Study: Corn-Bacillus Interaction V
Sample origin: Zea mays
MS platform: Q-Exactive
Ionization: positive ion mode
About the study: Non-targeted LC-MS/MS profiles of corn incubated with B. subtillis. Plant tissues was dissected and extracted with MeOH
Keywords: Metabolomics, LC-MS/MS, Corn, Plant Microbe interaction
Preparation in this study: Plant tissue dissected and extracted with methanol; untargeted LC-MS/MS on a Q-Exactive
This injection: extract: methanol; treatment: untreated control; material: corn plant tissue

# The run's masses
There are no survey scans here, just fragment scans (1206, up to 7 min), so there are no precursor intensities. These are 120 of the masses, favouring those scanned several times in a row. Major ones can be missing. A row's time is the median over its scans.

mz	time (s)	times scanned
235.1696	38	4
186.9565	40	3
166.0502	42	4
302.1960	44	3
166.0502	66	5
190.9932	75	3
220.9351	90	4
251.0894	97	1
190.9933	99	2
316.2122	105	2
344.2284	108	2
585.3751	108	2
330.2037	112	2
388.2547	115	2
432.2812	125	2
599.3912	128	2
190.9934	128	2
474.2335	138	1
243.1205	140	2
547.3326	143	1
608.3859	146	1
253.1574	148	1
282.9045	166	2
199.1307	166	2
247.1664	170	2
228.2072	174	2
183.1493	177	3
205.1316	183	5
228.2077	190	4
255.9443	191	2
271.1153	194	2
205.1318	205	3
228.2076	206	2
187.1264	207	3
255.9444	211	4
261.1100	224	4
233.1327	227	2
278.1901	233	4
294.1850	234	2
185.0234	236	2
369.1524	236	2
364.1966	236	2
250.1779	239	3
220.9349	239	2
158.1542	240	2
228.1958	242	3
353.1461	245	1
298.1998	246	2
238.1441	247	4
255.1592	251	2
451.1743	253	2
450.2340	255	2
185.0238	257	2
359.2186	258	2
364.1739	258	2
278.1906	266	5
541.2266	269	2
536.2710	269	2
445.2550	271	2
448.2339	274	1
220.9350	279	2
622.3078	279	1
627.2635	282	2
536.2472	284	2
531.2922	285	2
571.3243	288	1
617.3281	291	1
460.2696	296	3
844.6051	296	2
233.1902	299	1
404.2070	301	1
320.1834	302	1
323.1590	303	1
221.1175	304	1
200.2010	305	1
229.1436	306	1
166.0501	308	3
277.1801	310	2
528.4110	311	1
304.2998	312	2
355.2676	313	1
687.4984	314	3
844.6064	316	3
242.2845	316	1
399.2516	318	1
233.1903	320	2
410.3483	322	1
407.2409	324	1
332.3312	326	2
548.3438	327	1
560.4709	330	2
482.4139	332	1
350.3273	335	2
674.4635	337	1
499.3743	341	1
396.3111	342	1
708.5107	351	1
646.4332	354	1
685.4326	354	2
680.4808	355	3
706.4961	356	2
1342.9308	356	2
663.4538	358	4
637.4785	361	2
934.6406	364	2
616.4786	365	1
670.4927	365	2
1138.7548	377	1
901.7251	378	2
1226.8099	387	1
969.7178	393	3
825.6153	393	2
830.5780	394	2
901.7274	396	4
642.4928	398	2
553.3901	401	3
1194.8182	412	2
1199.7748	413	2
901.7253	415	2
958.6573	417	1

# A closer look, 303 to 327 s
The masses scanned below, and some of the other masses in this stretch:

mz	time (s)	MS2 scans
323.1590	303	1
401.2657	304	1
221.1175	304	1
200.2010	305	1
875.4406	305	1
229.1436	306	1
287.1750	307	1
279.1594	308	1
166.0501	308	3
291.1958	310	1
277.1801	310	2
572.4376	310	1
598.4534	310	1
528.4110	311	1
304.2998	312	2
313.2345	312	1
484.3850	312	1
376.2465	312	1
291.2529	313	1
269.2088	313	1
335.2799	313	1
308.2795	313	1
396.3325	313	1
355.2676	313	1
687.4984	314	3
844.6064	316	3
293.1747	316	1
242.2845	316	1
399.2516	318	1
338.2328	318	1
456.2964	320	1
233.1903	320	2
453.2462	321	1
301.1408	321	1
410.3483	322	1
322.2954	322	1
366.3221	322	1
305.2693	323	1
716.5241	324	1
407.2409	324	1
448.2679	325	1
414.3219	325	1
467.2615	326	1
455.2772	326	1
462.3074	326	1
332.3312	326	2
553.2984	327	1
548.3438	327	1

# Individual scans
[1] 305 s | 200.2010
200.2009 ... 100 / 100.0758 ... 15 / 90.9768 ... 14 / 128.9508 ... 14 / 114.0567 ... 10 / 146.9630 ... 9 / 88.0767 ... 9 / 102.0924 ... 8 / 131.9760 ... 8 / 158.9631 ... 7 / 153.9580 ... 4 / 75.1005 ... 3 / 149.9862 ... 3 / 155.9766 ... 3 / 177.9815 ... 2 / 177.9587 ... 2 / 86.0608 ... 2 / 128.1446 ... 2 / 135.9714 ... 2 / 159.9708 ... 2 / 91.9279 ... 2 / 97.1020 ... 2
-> Likely formula C12H25NO ([M+H]+, ion C12H26NO+).

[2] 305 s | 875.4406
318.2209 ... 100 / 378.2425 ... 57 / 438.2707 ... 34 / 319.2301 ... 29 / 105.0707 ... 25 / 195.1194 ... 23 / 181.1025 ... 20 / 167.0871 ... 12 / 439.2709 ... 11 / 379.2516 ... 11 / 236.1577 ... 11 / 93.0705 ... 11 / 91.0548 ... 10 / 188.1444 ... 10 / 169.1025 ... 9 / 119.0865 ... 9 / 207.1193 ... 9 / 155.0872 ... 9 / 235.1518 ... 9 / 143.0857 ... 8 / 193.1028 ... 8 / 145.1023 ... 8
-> By mass alone: 143.0857 C11H11+, 105.0707 C8H9+, 93.0705 C7H9+, 91.0548 C7H7+.

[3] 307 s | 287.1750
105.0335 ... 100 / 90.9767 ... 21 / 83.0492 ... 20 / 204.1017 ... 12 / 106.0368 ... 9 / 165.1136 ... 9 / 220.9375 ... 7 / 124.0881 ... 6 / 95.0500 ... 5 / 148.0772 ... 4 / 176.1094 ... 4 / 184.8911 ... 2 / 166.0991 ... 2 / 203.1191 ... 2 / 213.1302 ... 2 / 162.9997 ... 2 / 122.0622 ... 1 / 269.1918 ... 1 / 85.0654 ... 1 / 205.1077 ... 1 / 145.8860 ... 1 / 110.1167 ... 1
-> By mass alone: 165.1136 C8H13N4+, 95.0500 C6H7O+, 83.0492 C5H7O+. Tentative formulas, best first: C17H23N2O2+ 0.41.

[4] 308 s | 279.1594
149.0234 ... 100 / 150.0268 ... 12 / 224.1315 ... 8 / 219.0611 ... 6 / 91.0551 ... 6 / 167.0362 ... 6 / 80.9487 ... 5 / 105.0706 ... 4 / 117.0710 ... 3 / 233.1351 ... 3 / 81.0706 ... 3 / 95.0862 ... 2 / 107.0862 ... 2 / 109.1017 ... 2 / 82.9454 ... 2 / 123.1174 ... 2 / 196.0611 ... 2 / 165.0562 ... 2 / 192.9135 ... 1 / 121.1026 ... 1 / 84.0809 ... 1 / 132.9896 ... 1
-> [M+H]+ of C16H22O4; a weak lead is Dibutyl phthalate, CCCCOC(=O)c1ccccc1C(=O)OCCCC or something close to it. Class: Benzene and substituted derivatives.
Peak assignments: m/z 91.0551 C7H7+; m/z 105.0706 C8H9+; m/z 149.0234 C8H5O3+

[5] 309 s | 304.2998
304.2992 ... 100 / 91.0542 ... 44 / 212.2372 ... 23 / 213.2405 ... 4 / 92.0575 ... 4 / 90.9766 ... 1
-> [M]+ of C21H38N; a weak lead is Benzododecinium, CCCCCCCCCCCC[N+](C)(C)Cc1ccccc1 or something close to it. Class: Benzene and substituted derivatives.
Peak assignments: m/z 91.0542 C7H7+; m/z 212.2372 C14H30N+ loss of C7H8; m/z 304.2992 C21H38N+ precursor

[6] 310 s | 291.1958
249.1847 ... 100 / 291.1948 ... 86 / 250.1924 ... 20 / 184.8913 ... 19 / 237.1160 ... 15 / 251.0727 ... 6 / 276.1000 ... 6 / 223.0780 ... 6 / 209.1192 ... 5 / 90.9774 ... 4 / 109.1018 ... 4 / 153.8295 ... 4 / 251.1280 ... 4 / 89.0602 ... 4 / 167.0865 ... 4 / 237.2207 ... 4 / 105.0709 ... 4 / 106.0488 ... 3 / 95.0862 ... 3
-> The ion is C18H27O3+. A better scan would help confirm this.
Peak assignments: m/z 109.1018 C8H13+; m/z 249.1847 C16H25O2+ loss of C2H2O; m/z 250.1924 C16H26O2+•; m/z 291.1948 C18H27O3+ precursor

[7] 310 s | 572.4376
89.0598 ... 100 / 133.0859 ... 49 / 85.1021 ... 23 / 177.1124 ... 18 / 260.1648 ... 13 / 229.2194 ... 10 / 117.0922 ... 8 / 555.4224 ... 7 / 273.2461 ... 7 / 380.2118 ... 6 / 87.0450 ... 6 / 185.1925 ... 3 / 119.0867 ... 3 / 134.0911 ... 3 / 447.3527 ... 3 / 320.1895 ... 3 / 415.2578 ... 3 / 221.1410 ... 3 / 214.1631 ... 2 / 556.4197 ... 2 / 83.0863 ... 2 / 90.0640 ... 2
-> [M+NH4]+ of C28H58O10; a weak lead is CCCCCCCCCCOCCOCCOCCOCCOCCOCCOCCOCCOCCO or something close to it. A better scan would help confirm this.
Peak assignments: m/z 85.1021 C6H13+; m/z 87.0450 C4H7O2+; m/z 89.0598 C4H9O2+; m/z 133.0859 C6H13O3+; m/z 177.1124 C8H17O4+; m/z 260.1648 C16H22NO2+

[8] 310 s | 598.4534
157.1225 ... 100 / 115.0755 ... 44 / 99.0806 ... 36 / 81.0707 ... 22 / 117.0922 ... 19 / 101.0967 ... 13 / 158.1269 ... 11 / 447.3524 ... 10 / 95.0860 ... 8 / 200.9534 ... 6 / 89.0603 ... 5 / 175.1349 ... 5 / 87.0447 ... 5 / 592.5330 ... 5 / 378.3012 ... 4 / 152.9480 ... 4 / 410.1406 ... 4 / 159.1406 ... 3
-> Likely formula C30H60O10 ([M+NH4]+, ion C30H64NO10+). Class: Organooxygen compounds.
Peak assignments: m/z 81.0707 C6H9+; m/z 87.0447 C4H7O2+; m/z 89.0603 C4H9O2+; m/z 95.0860 C7H11+; m/z 99.0806 C6H11O+; m/z 101.0967 C6H13O+; m/z 115.0755 C6H11O2+; m/z 157.1225 C9H17O2+
Structure candidates for C30H60O10 [M+NH4]+, most likely first: C=CCOCC(C)OCC(C)OCC(C)OCC(C)OCC(C)OCC(C)OCC(C)OCC(C)OCC(C)O (in silico) 0.16; C=CCOC(C)COC(C)COC(C)COC(C)COC(C)COC(C)COC(C)COC(C)COC(C)CO (in silico) 0.04; 1,5,9,13,17,21,25,29,33,37-decaoxacyclotetracontane, C1COCCCOCCCOCCCOCCCOCCCOCCCOCCCOCCCOCCCOC1 0.03; other 0.77

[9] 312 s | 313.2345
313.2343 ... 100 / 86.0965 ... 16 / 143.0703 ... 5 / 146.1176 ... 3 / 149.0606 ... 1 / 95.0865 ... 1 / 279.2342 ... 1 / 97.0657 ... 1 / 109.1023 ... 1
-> By mass alone: 86.0965 C5H12N+.

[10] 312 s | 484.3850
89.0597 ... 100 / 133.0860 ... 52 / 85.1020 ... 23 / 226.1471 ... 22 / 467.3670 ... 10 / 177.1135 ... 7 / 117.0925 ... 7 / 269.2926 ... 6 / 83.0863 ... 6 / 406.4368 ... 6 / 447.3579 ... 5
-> Likely formula C24H50O8 ([M+NH4]+, ion C24H54NO8+). Class: Organooxygen compounds.
Peak assignments: m/z 83.0863 C6H11+; m/z 85.1020 C6H13+; m/z 89.0597 C4H9O2+; m/z 133.0860 C6H13O3+
Structure candidates for C24H50O8 [M+NH4]+, most likely first: CCCCCCCCCCOCCOCCOCCOCCOCCOCCOCCO 0.49; CC(C)CCCCCCCOCCOCCOCCOCCOCCOCCOCCO 0.04; other 0.47

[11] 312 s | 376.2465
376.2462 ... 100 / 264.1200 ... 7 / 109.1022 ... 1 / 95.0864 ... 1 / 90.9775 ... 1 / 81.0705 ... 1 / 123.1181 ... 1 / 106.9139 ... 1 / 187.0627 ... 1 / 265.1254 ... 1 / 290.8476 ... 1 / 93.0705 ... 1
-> Tentative composition C20H35NNaO4+. Another ion of the same compound would help confirm this.
Peak assignments: m/z 81.0705 C6H9+; m/z 93.0705 C7H9+; m/z 95.0864 C7H11+; m/z 264.1200 C12H19NNaO4+; m/z 376.2462 C20H35NNaO4+ precursor

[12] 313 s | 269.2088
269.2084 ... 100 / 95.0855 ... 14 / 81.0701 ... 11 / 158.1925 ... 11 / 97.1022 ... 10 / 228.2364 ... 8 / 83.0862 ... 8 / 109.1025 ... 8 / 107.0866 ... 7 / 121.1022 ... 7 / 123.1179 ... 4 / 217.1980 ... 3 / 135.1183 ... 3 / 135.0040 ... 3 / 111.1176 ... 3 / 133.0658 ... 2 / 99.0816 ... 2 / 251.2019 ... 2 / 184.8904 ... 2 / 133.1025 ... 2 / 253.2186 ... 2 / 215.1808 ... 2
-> No confident match or formula.

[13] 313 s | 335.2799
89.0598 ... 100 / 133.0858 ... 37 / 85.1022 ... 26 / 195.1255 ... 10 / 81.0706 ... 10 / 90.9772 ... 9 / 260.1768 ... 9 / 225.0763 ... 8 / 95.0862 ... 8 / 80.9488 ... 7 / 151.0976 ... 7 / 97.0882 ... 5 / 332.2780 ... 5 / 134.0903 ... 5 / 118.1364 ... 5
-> Tentative formulas, best first: C18H39O5+ 0.62. The first would be C18H38O5 as [M+H]+. If C18H39O5+: assigned ions: 95.0862 C7H11+, 85.1022 C6H13+, 81.0706 C6H9+.

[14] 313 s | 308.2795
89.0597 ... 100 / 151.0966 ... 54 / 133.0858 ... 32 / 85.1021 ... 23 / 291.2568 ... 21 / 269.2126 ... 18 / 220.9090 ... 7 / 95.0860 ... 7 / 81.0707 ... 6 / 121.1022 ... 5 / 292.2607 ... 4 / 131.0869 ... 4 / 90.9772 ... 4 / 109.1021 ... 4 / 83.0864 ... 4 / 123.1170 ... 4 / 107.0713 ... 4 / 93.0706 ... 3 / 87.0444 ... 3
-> [M+NH4]+ of C16H34O4; a weak lead is 2-[2-(2-decoxyethoxy)ethoxy]ethanol, CCCCCCCCCCOCCOCCOCCO or something close to it. Class: Organooxygen compounds.
Peak assignments: m/z 81.0707 C6H9+; m/z 85.1021 C6H13+; m/z 95.0860 C7H11+; m/z 109.1021 C8H13+; m/z 121.1022 C9H13+; m/z 151.0966 C6H15O4+

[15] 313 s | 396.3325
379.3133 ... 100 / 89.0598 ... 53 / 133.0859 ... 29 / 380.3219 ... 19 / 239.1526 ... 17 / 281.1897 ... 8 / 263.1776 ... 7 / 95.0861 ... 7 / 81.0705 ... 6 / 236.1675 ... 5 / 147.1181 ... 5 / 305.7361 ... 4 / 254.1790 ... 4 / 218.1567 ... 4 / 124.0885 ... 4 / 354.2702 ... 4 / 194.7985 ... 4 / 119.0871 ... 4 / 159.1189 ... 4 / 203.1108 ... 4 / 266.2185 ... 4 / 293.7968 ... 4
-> The ion is C20H46NO6+. A better scan would help confirm this. Much of the strong signal is not assigned to this ion.

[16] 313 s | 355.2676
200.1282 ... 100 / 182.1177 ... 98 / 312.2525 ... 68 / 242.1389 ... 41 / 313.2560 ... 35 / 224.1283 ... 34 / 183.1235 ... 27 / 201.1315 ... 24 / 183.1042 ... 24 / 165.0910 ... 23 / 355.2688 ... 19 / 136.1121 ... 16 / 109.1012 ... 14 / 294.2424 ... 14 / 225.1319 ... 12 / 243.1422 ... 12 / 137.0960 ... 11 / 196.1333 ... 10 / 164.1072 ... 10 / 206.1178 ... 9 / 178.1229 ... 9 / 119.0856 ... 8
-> Tentative composition C20H36NO4+. The selected precursor is its M+1 isotope peak.

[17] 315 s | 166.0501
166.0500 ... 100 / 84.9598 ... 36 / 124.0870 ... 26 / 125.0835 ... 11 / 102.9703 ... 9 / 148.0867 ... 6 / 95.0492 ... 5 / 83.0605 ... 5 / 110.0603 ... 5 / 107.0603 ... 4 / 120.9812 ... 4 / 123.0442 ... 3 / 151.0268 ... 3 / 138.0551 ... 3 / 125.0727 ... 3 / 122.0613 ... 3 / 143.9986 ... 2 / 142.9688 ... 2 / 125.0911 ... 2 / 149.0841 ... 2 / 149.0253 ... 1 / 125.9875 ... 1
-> The ion is C8H8NO3+. A better scan would help confirm this.

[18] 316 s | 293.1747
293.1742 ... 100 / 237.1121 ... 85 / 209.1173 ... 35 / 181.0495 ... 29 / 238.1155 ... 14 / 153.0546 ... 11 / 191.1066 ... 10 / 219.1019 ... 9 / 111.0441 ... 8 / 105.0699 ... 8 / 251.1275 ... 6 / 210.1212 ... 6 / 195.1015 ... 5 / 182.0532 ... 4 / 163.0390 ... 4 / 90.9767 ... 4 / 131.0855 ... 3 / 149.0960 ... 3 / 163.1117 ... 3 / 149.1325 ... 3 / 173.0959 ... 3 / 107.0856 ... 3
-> Likely formula C17H24O4 ([M+H]+, ion C17H25O4+).
Peak assignments: m/z 105.0699 C8H9+; m/z 111.0441 C6H7O2+; m/z 131.0855 C10H11+; m/z 153.0546 C8H9O3+; m/z 163.0390 C9H7O3+; m/z 181.0495 C9H9O4+; m/z 191.1066 C12H15O2+; m/z 195.1015 C11H15O3+ loss of C6H10O; m/z 209.1173 C12H17O3+ loss of C5H8O; m/z 219.1019 C13H15O3+ loss of C4H10O; m/z 237.1121 C13H17O4+ loss of C4H8; m/z 251.1275 C14H19O4+ loss of C3H6; m/z 293.1742 C17H25O4+ precursor

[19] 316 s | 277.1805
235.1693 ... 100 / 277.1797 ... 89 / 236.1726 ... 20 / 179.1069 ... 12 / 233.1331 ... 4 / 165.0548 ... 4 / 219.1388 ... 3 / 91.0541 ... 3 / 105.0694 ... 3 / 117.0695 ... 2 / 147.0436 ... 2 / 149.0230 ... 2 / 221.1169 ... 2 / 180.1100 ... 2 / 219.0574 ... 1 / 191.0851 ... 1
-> Likely formula C17H24O3 ([M+H]+, ion C17H25O3+).
Peak assignments: m/z 179.1069 C11H15O2+ loss of C6H10O; m/z 235.1693 C15H23O2+ loss of C2H2O; m/z 277.1797 C17H25O3+ precursor
Structure candidates for C17H24O3 [M+H]+, most likely first: (2,6-ditert-butyl-4-formylphenyl) acetate, CC(=O)Oc1c(C(C)(C)C)cc(C=O)cc1C(C)(C)C 0.17; (2,4-ditert-butyl-6-formylphenyl) acetate, CC(=O)Oc1c(C=O)cc(C(C)(C)C)cc1C(C)(C)C 0.03; other 0.80

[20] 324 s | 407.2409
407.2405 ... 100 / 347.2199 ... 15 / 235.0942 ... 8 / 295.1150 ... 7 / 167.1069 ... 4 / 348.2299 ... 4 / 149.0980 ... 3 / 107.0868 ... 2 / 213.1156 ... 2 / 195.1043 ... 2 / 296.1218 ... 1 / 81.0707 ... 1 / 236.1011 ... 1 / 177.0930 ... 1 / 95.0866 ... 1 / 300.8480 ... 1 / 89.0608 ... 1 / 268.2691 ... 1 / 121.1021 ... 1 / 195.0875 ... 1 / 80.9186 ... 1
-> Likely formula C21H36O6 ([M+Na]+, ion C21H36NaO6+).
Peak assignments: m/z 81.0707 C6H9+; m/z 95.0866 C7H11+; m/z 167.1069 C10H15O2+; m/z 235.0942 C11H16NaO4+; m/z 295.1150 C13H20NaO6+; m/z 347.2199 C19H32NaO4+ loss of C2H4O2; m/z 348.2299 C21H32O4+•; m/z 407.2405 C21H36NaO6+ precursor

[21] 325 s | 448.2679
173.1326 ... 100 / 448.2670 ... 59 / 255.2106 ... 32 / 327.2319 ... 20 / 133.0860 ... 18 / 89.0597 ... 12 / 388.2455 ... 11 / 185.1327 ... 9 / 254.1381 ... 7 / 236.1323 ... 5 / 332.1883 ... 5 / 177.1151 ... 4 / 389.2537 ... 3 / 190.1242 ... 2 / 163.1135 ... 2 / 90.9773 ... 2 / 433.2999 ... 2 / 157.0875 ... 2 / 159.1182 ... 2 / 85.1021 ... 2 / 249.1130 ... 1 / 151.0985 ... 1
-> The ion is C23H39NNaO6+. Another ion of the same compound would help confirm this.
Peak assignments: m/z 173.1326 C13H17+; m/z 185.1327 C14H17+; m/z 254.1381 C13H20NO4+; m/z 255.2106 C19H27+; m/z 327.2319 C22H31O2+; m/z 388.2455 C21H35NNaO4+ loss of C2H4O2; m/z 448.2670 C23H39NNaO6+ precursor

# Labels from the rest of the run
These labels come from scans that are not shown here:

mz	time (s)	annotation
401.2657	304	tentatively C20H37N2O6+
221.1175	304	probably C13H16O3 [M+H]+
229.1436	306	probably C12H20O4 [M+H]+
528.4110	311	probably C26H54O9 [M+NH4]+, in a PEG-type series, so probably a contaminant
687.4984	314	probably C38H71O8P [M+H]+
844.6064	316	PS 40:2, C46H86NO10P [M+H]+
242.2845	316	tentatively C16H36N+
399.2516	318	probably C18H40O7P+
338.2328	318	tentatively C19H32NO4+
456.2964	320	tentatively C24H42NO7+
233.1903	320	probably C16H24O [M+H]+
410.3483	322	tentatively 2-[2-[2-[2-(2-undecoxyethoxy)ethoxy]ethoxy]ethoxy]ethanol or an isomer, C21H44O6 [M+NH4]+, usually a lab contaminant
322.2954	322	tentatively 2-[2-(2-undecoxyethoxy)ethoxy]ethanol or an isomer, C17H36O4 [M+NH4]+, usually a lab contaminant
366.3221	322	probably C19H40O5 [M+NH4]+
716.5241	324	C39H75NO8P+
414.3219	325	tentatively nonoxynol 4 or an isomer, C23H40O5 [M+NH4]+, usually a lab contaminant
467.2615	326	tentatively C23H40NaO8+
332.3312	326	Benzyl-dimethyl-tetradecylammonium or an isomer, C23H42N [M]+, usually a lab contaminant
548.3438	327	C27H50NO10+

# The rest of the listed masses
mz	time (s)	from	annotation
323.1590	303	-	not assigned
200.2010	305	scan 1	probably C12H25NO [M+H]+
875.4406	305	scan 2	not assigned
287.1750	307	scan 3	not assigned
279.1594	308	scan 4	tentatively Dibutyl phthalate or an isomer, C16H22O4 [M+H]+, usually a lab contaminant
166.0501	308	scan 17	probably C8H8NO3+
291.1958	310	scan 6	probably C18H27O3+
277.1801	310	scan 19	probably C17H24O3 [M+H]+
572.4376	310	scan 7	tentatively CCCCCCCCCCOCCOCCOCCOCCOCCOCCOCCOCCOCCO or an isomer, C28H58O10 [M+NH4]+, usually a lab contaminant
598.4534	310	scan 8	probably C30H60O10 [M+NH4]+
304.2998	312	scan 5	tentatively Benzododecinium or an isomer, C21H38N [M]+, usually a lab contaminant
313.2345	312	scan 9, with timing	probably [M+Na]+ of the molecule that gives 308.2795 (tentatively 2-[2-(2-decoxyethoxy)ethoxy]ethanol or an isomer), usually a lab contaminant
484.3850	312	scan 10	probably C24H50O8 [M+NH4]+, in a PEG-type series, so probably a contaminant
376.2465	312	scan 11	tentatively C20H35NNaO4+
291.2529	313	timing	probably [M+H]+ of the molecule that gives 308.2795 (tentatively 2-[2-(2-decoxyethoxy)ethoxy]ethanol or an isomer), usually a lab contaminant
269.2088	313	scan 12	not assigned
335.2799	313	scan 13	not assigned
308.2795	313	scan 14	tentatively 2-[2-(2-decoxyethoxy)ethoxy]ethanol or an isomer, C16H34O4 [M+NH4]+, usually a lab contaminant
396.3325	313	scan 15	probably C20H46NO6+ (the spectrum may be mixed), in a PEG-type series, so probably a contaminant
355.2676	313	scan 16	perhaps an isotope peak of C20H36NO4+
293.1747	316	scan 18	probably C17H24O4 [M+H]+
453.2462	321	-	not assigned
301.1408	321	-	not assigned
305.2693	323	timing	probably [M+H]+ of the molecule that gives 322.2954 (tentatively 2-[2-(2-undecoxyethoxy)ethoxy]ethanol or an isomer), usually a lab contaminant
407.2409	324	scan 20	probably C21H36O6 [M+Na]+
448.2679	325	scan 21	probably C23H39NNaO6+
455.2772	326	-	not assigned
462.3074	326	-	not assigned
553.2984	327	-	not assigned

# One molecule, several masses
- At 313 s, 3 masses probably come from one molecule, tentatively 2-[2-(2-decoxyethoxy)ethoxy]ethanol or an isomer (C16H34O4), usually a lab contaminant: 308.2795 [M+NH4]+, 291.2529 [M+H]+ and 313.2345 [M+Na]+.
- At 322 s, 2 masses probably come from one molecule, tentatively 2-[2-(2-undecoxyethoxy)ethoxy]ethanol or an isomer (C17H36O4), usually a lab contaminant: 322.2954 [M+NH4]+ and 305.2693 [M+H]+.